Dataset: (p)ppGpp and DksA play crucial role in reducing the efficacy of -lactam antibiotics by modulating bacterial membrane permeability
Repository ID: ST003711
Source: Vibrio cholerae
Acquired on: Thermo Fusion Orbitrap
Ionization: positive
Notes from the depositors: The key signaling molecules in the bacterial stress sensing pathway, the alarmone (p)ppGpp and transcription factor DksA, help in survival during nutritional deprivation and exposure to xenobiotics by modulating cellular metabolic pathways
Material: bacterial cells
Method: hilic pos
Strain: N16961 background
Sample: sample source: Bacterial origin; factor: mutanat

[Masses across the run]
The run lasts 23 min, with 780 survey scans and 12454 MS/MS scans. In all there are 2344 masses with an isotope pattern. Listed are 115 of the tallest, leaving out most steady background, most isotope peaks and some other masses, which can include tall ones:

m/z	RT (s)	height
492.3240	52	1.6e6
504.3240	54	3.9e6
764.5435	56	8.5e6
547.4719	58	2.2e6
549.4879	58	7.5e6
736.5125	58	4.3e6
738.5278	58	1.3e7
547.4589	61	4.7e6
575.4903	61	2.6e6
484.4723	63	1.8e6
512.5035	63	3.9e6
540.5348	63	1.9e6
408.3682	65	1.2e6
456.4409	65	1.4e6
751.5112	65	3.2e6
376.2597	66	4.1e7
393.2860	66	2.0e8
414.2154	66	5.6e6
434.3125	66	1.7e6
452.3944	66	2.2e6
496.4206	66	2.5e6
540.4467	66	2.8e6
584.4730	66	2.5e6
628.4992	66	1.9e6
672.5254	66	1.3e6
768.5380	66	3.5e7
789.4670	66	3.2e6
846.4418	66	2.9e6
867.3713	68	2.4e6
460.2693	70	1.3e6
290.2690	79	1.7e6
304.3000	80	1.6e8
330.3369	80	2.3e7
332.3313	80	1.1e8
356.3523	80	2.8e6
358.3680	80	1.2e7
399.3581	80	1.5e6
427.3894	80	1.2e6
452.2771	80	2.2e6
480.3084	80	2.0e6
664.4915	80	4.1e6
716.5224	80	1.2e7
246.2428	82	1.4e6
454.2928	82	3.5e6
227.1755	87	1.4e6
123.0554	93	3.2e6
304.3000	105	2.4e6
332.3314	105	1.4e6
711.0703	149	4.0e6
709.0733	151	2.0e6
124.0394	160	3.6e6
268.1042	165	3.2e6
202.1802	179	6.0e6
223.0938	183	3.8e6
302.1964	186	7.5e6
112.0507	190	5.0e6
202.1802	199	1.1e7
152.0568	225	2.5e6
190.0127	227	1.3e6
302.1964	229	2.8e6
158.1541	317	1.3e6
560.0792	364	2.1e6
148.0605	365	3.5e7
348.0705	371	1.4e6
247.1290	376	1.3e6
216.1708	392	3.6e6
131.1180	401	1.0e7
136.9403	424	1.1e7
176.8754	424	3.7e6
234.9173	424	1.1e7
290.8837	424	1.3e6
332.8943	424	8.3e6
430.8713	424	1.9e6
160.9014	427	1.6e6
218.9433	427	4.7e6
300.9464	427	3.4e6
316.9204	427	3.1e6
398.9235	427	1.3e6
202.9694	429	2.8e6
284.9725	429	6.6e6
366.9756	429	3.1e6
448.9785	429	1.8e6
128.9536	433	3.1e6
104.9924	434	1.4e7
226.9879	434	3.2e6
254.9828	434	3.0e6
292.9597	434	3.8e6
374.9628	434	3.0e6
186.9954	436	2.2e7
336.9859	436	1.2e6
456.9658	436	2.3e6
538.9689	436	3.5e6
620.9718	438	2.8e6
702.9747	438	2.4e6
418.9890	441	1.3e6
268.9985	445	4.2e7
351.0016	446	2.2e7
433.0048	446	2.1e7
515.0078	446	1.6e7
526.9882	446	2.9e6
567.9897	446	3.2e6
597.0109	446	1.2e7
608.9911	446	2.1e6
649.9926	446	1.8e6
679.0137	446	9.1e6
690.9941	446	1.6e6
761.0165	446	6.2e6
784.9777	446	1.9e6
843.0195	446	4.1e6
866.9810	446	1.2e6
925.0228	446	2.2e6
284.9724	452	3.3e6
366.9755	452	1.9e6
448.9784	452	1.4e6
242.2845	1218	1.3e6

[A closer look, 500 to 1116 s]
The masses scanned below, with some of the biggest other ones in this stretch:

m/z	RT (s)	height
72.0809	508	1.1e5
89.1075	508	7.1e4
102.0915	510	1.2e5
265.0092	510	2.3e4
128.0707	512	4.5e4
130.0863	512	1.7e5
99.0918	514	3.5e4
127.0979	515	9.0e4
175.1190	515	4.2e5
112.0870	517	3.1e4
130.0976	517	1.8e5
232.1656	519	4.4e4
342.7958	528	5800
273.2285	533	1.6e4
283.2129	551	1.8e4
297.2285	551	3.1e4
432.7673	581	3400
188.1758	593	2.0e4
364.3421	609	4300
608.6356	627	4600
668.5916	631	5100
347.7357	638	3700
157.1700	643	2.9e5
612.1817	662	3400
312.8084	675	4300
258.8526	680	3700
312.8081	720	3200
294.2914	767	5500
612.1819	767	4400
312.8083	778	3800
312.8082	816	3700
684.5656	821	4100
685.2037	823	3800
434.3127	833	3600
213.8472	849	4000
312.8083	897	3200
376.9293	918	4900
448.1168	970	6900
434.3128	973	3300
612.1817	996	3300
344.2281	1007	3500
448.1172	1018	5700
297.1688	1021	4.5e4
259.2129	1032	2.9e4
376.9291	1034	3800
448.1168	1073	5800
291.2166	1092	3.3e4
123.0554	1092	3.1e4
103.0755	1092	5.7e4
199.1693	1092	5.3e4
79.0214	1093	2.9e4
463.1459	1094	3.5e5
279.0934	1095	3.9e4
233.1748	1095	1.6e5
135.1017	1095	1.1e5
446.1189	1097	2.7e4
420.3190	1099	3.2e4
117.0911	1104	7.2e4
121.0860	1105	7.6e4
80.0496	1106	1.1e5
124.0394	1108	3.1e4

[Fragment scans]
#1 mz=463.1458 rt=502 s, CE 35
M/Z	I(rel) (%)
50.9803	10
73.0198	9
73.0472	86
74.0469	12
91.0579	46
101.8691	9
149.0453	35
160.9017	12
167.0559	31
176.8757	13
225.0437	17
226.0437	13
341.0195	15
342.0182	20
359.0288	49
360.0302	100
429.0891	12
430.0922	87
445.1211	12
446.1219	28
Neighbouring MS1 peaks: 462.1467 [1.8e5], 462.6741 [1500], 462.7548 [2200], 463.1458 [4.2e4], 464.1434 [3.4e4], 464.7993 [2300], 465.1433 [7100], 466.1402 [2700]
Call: Likely siloxane background ion. Confidence 0.95.

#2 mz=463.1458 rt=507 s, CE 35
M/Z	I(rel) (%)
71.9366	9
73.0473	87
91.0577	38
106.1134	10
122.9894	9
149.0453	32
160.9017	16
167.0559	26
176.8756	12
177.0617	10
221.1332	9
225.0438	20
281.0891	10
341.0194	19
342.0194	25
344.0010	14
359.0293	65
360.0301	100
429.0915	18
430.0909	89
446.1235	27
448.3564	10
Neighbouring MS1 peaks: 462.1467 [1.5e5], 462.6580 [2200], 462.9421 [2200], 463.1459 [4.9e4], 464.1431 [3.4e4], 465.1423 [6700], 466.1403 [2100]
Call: Likely siloxane background ion. Confidence 0.95.

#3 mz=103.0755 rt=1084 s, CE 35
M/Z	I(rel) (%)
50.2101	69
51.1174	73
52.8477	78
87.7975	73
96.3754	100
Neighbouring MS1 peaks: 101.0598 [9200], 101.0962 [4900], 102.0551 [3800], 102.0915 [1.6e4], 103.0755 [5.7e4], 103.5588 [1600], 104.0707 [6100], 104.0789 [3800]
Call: The ion is C5H11O2+. A better scan would help confirm this. Some main peaks are unassigned, so the spectrum may be mixed.

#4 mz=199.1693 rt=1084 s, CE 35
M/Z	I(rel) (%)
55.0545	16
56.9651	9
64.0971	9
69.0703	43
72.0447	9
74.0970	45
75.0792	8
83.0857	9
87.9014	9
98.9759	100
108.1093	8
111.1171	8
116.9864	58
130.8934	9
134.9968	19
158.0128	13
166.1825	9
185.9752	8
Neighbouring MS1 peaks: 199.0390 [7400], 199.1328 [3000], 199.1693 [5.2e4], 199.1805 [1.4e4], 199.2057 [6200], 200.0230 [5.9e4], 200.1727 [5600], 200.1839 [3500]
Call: Tentative composition C12H23O2+. Some main peaks are unassigned, so the spectrum may be mixed.

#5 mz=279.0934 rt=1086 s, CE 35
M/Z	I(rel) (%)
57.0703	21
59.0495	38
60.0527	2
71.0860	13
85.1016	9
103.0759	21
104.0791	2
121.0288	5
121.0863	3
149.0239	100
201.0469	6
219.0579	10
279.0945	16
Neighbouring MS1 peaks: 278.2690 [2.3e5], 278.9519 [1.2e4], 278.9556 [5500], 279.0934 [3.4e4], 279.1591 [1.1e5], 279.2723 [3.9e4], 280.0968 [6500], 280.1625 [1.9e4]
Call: Tentative composition C18H16OP+. Some main peaks are unassigned, so the spectrum may be mixed. The spectrum may be mixed.

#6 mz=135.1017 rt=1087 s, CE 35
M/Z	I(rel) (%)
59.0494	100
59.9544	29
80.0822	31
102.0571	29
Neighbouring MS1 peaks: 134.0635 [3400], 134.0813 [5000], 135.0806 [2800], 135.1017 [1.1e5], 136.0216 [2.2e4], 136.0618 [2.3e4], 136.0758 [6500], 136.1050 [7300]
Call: C6H15O3+; most likely C6H14O3 as [M+H]+. No structure assigned. Confidence 0.83.
Assigned peaks:
  59.0494 C3H7O+ (loss of C3H8O2)
Chance of each structure for C6H14O3 [M+H]+:
  1,2,6-Hexanetriol, OCCCCC(O)CO, p=35%
  Diglyme, COCCOCCOC, p=14%
  poly(propylene glycol) macromolecule, CC(O)COC(C)CO, p=8%
  not listed, p=43%

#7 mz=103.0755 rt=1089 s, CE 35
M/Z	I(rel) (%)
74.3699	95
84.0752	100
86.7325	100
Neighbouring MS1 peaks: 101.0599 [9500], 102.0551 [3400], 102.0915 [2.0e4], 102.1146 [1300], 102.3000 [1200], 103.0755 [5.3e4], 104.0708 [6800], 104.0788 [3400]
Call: The ion is C5H11O2+. A better scan would help confirm this. Some main peaks are unassigned, so the spectrum may be mixed.

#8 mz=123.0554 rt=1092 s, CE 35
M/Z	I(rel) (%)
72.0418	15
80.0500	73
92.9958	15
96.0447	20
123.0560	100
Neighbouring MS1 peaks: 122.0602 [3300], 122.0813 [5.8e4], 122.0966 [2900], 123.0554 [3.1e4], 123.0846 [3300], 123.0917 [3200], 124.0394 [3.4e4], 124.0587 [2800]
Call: [M+H]+ of C6H6N2O; a weak lead is Isonicotinamide, NC(=O)c1ccncc1 or something close to it. Confidence 0.53.
Assigned peaks:
  80.0500 C5H6N+ (loss of HNCO)
  96.0447 C5H6NO+ (loss of HCN)
  123.0560 C6H7N2O+ precursor

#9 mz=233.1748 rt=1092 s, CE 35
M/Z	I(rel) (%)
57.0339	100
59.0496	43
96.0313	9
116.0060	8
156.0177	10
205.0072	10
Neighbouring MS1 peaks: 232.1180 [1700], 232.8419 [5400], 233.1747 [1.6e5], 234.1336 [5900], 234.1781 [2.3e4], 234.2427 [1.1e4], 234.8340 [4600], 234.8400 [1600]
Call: Tentative composition C12H25O4+. Confidence 0.79.
Assigned peaks:
  57.0339 C3H5O+ (loss of C9H20O3)
  59.0496 C3H7O+ (loss of C9H18O3)
Chance of each structure:
  3-[3-(3-prop-2-enoxypropoxy)propoxy]propan-1-ol, C=CCOCCCOCCCOCCCO as [M+H]+, p=10%
  Tetrapropylene glycol, CC(O)COC(C)COC(C)COC(C)CO as [M+H-H2O]+, p=4%
  not listed, p=86%

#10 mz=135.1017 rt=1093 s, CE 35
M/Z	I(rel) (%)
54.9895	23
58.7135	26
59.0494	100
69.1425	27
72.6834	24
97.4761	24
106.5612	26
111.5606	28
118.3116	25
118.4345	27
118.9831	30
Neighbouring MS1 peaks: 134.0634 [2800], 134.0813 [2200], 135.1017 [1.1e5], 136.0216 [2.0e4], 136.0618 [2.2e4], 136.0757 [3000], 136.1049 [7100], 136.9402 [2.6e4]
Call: C6H15O3+; most likely C6H14O3 as [M+H]+. No structure assigned. Some main peaks are unassigned, so the spectrum may be mixed.

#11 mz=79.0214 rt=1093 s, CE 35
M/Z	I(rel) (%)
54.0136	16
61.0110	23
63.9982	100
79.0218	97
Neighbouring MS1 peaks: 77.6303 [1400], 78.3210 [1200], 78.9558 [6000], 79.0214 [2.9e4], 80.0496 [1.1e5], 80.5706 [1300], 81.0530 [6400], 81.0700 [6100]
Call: Tentative composition C2H7OS+. Confidence 0.73.
Assigned peaks:
  61.0110 C2H5S+ (loss of H2O)
  79.0218 C2H7OS+ precursor
Chance of each structure for C2H6OS [M+H]+:
  Dimethyl sulfoxide, C[S+](C)[O-], p=13%
  2-Mercaptoethanol, OCCS, p=4%
  not listed, p=83%

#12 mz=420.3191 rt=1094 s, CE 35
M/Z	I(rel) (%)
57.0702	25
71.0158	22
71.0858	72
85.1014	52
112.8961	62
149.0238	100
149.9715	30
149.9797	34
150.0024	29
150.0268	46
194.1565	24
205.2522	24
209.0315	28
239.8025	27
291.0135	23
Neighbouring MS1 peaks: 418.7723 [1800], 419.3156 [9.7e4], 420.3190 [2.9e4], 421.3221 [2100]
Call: The ion is C26H43O4+. The selected precursor is its M+1 isotope peak.

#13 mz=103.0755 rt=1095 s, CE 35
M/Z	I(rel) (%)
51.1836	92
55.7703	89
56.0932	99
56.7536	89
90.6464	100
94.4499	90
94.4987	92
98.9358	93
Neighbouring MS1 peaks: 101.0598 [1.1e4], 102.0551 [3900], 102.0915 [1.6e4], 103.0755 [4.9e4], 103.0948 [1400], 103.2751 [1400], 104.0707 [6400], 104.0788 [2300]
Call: The ion is C5H11O2+. A better scan would help confirm this. Some main peaks are unassigned, so the spectrum may be mixed.

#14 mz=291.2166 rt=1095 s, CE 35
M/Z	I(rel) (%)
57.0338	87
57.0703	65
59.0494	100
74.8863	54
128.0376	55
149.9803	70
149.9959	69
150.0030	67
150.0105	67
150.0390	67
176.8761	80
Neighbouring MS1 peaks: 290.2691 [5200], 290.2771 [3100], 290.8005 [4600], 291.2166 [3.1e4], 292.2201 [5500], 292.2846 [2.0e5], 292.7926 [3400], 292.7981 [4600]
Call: Tentative composition C15H31O5+. Some main peaks are unassigned, so the spectrum may be mixed.

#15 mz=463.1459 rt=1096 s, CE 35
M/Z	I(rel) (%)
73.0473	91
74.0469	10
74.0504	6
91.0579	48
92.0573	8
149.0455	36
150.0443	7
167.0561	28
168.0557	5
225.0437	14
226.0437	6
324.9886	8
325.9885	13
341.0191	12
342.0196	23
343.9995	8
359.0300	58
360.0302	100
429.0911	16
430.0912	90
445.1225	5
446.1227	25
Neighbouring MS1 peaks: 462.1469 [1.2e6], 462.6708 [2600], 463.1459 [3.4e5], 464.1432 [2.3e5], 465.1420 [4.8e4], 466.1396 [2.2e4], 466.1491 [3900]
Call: Likely siloxane background ion. Confidence 0.95.

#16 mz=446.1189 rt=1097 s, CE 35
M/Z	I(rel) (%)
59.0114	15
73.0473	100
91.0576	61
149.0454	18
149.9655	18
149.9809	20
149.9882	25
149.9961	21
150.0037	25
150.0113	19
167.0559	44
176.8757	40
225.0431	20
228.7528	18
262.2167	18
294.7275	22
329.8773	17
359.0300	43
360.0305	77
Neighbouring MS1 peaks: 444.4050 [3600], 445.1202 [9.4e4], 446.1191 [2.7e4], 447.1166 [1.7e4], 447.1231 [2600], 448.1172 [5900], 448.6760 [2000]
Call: Likely siloxane background ion. Confidence 0.95.

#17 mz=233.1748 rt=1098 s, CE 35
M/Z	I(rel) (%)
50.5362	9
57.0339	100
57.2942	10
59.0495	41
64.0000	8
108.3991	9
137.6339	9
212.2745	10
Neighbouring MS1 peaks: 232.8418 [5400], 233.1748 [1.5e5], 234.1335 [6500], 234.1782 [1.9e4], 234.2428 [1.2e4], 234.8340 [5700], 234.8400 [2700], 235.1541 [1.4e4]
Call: The ion is C12H25O4+. Confidence 0.96.
Assigned peaks:
  57.0339 C3H5O+ (loss of C9H20O3)
  59.0495 C3H7O+ (loss of C9H18O3)
Chance of each structure:
  Tetrapropylene glycol, CC(O)COC(C)COC(C)COC(C)CO as [M+H-H2O]+, p=7%
  3-[3-(3-prop-2-enoxypropoxy)propoxy]propan-1-ol, C=CCOCCCOCCCOCCCO as [M+H]+, p=4%
  not listed, p=89%

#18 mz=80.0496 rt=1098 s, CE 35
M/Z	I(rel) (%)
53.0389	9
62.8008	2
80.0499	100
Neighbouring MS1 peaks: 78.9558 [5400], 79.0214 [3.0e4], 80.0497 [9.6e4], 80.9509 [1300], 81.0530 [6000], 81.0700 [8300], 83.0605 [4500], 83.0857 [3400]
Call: The ion is C5H6N+. A better scan would help confirm this. Confidence 0.98.
Assigned peaks:
  53.0389 C4H5+ (loss of HCN)
  80.0499 C5H6N+ precursor

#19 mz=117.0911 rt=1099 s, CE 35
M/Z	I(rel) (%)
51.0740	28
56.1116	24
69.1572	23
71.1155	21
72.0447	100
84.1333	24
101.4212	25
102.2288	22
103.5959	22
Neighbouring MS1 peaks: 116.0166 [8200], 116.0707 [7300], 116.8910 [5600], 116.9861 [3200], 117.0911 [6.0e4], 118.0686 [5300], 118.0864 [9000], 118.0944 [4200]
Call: The ion is C6H13O2+. A better scan would help confirm this. Some main peaks are unassigned, so the spectrum may be mixed.

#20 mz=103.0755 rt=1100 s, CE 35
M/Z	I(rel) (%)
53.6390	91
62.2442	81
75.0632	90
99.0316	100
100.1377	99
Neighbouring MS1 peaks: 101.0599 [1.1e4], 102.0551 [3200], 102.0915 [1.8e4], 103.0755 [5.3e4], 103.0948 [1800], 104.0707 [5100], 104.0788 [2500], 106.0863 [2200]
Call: C5H11O2+; most likely C5H10O2 as [M+H]+. No structure assigned. Some main peaks are unassigned, so the spectrum may be mixed.

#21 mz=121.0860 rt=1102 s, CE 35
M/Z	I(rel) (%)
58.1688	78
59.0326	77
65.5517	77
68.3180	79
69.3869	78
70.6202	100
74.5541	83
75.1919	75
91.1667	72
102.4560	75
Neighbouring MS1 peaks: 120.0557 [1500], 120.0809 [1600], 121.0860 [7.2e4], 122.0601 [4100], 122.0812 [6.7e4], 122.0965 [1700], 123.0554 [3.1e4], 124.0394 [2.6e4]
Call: The ion is C5H13O3+. A better scan would help confirm this. Some main peaks are unassigned, so the spectrum may be mixed.

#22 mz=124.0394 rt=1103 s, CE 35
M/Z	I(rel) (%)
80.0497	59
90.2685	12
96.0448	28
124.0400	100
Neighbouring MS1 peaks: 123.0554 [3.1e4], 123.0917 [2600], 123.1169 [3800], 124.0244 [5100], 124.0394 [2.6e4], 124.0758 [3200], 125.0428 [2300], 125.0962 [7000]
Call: C6H6NO2+; most likely C6H5NO2 as [M+H]+. No structure assigned. A better scan would help confirm this. Confidence 0.78.
Assigned peaks:
  80.0497 C5H6N+ (loss of CO2)
  96.0448 C5H6NO+ (loss of CO)
  124.0400 C6H6NO2+ precursor
Chance of each structure for C6H5NO2 [M+H]+:
  nicotinic acid, O=C(O)c1cccnc1, p=44%
  Isonicotinic acid, O=C(O)c1ccncc1, p=21%
  not listed, p=35%

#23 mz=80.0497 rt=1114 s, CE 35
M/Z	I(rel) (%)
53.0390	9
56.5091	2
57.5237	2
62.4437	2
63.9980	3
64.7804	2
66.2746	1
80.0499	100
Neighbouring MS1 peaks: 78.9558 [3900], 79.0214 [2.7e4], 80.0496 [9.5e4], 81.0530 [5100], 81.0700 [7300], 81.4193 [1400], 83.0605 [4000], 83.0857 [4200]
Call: The ion is C5H6N+. Possibly formed in the source.

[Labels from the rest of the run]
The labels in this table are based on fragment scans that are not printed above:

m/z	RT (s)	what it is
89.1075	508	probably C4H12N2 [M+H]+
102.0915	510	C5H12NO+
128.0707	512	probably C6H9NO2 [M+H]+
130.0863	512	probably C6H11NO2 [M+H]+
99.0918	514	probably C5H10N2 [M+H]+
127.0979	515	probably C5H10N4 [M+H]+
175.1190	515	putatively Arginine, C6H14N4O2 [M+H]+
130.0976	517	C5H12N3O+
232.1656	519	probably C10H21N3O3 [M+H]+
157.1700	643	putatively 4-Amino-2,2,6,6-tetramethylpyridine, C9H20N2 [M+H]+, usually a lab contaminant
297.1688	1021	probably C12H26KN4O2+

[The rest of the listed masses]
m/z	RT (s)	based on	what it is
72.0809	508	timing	probably [M+H-NH3]+ of the molecule that gives 89.1075 (C4H12N2)
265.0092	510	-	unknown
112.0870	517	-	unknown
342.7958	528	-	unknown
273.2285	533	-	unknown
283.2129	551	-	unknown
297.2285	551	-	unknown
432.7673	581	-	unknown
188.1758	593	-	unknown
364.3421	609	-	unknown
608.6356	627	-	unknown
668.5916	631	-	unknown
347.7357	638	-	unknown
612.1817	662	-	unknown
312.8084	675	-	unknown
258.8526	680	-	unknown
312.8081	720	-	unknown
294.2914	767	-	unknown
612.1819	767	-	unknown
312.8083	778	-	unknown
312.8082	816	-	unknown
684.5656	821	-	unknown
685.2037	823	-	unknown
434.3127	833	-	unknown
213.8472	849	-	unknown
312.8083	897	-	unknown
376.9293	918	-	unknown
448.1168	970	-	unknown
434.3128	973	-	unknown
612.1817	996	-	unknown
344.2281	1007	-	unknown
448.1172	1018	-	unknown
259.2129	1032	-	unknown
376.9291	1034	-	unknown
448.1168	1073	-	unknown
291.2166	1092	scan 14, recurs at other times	tentatively C15H31O5+ (the spectrum may be mixed) (perhaps background, or a peak's tail)
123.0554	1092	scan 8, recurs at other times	tentatively Isonicotinamide or an isomer, C6H6N2O [M+H]+ (perhaps background, or a peak's tail)
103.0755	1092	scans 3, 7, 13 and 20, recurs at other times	probably C5H10O2 [M+H]+ (the spectrum may be mixed) (perhaps background, or a peak's tail)
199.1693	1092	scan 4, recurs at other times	tentatively C12H23O2+ (the spectrum may be mixed) (perhaps background, or a peak's tail)
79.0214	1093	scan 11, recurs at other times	tentatively C2H7OS+ (perhaps background, or a peak's tail)
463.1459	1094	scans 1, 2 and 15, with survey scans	probably an isotope peak of 462.1469
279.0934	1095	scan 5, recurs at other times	tentatively C18H16OP+ (the spectrum may be mixed) (perhaps background, or a peak's tail)
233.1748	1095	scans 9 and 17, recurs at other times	tentatively C12H25O4+ (perhaps background, or a peak's tail)
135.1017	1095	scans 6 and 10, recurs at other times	probably C6H14O3 [M+H]+ (perhaps background, or a peak's tail)
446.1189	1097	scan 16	probably a siloxane background ion
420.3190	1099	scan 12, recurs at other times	perhaps an isotope peak of C26H43O4+ (perhaps background, or a peak's tail)
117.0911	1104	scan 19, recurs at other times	probably C6H13O2+ (the spectrum may be mixed) (perhaps background, or a peak's tail)
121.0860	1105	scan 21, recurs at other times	probably C5H13O3+ (the spectrum may be mixed) (perhaps background, or a peak's tail)
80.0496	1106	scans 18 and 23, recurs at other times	probably C5H6N+ (perhaps background, or a peak's tail)
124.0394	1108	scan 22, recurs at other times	probably C6H5NO2 [M+H]+ (perhaps background, or a peak's tail)

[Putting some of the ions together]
- At 508 s, 2 masses probably come from one molecule, C4H12N2: 89.1075 [M+H]+ and 72.0809 [M+H-NH3]+.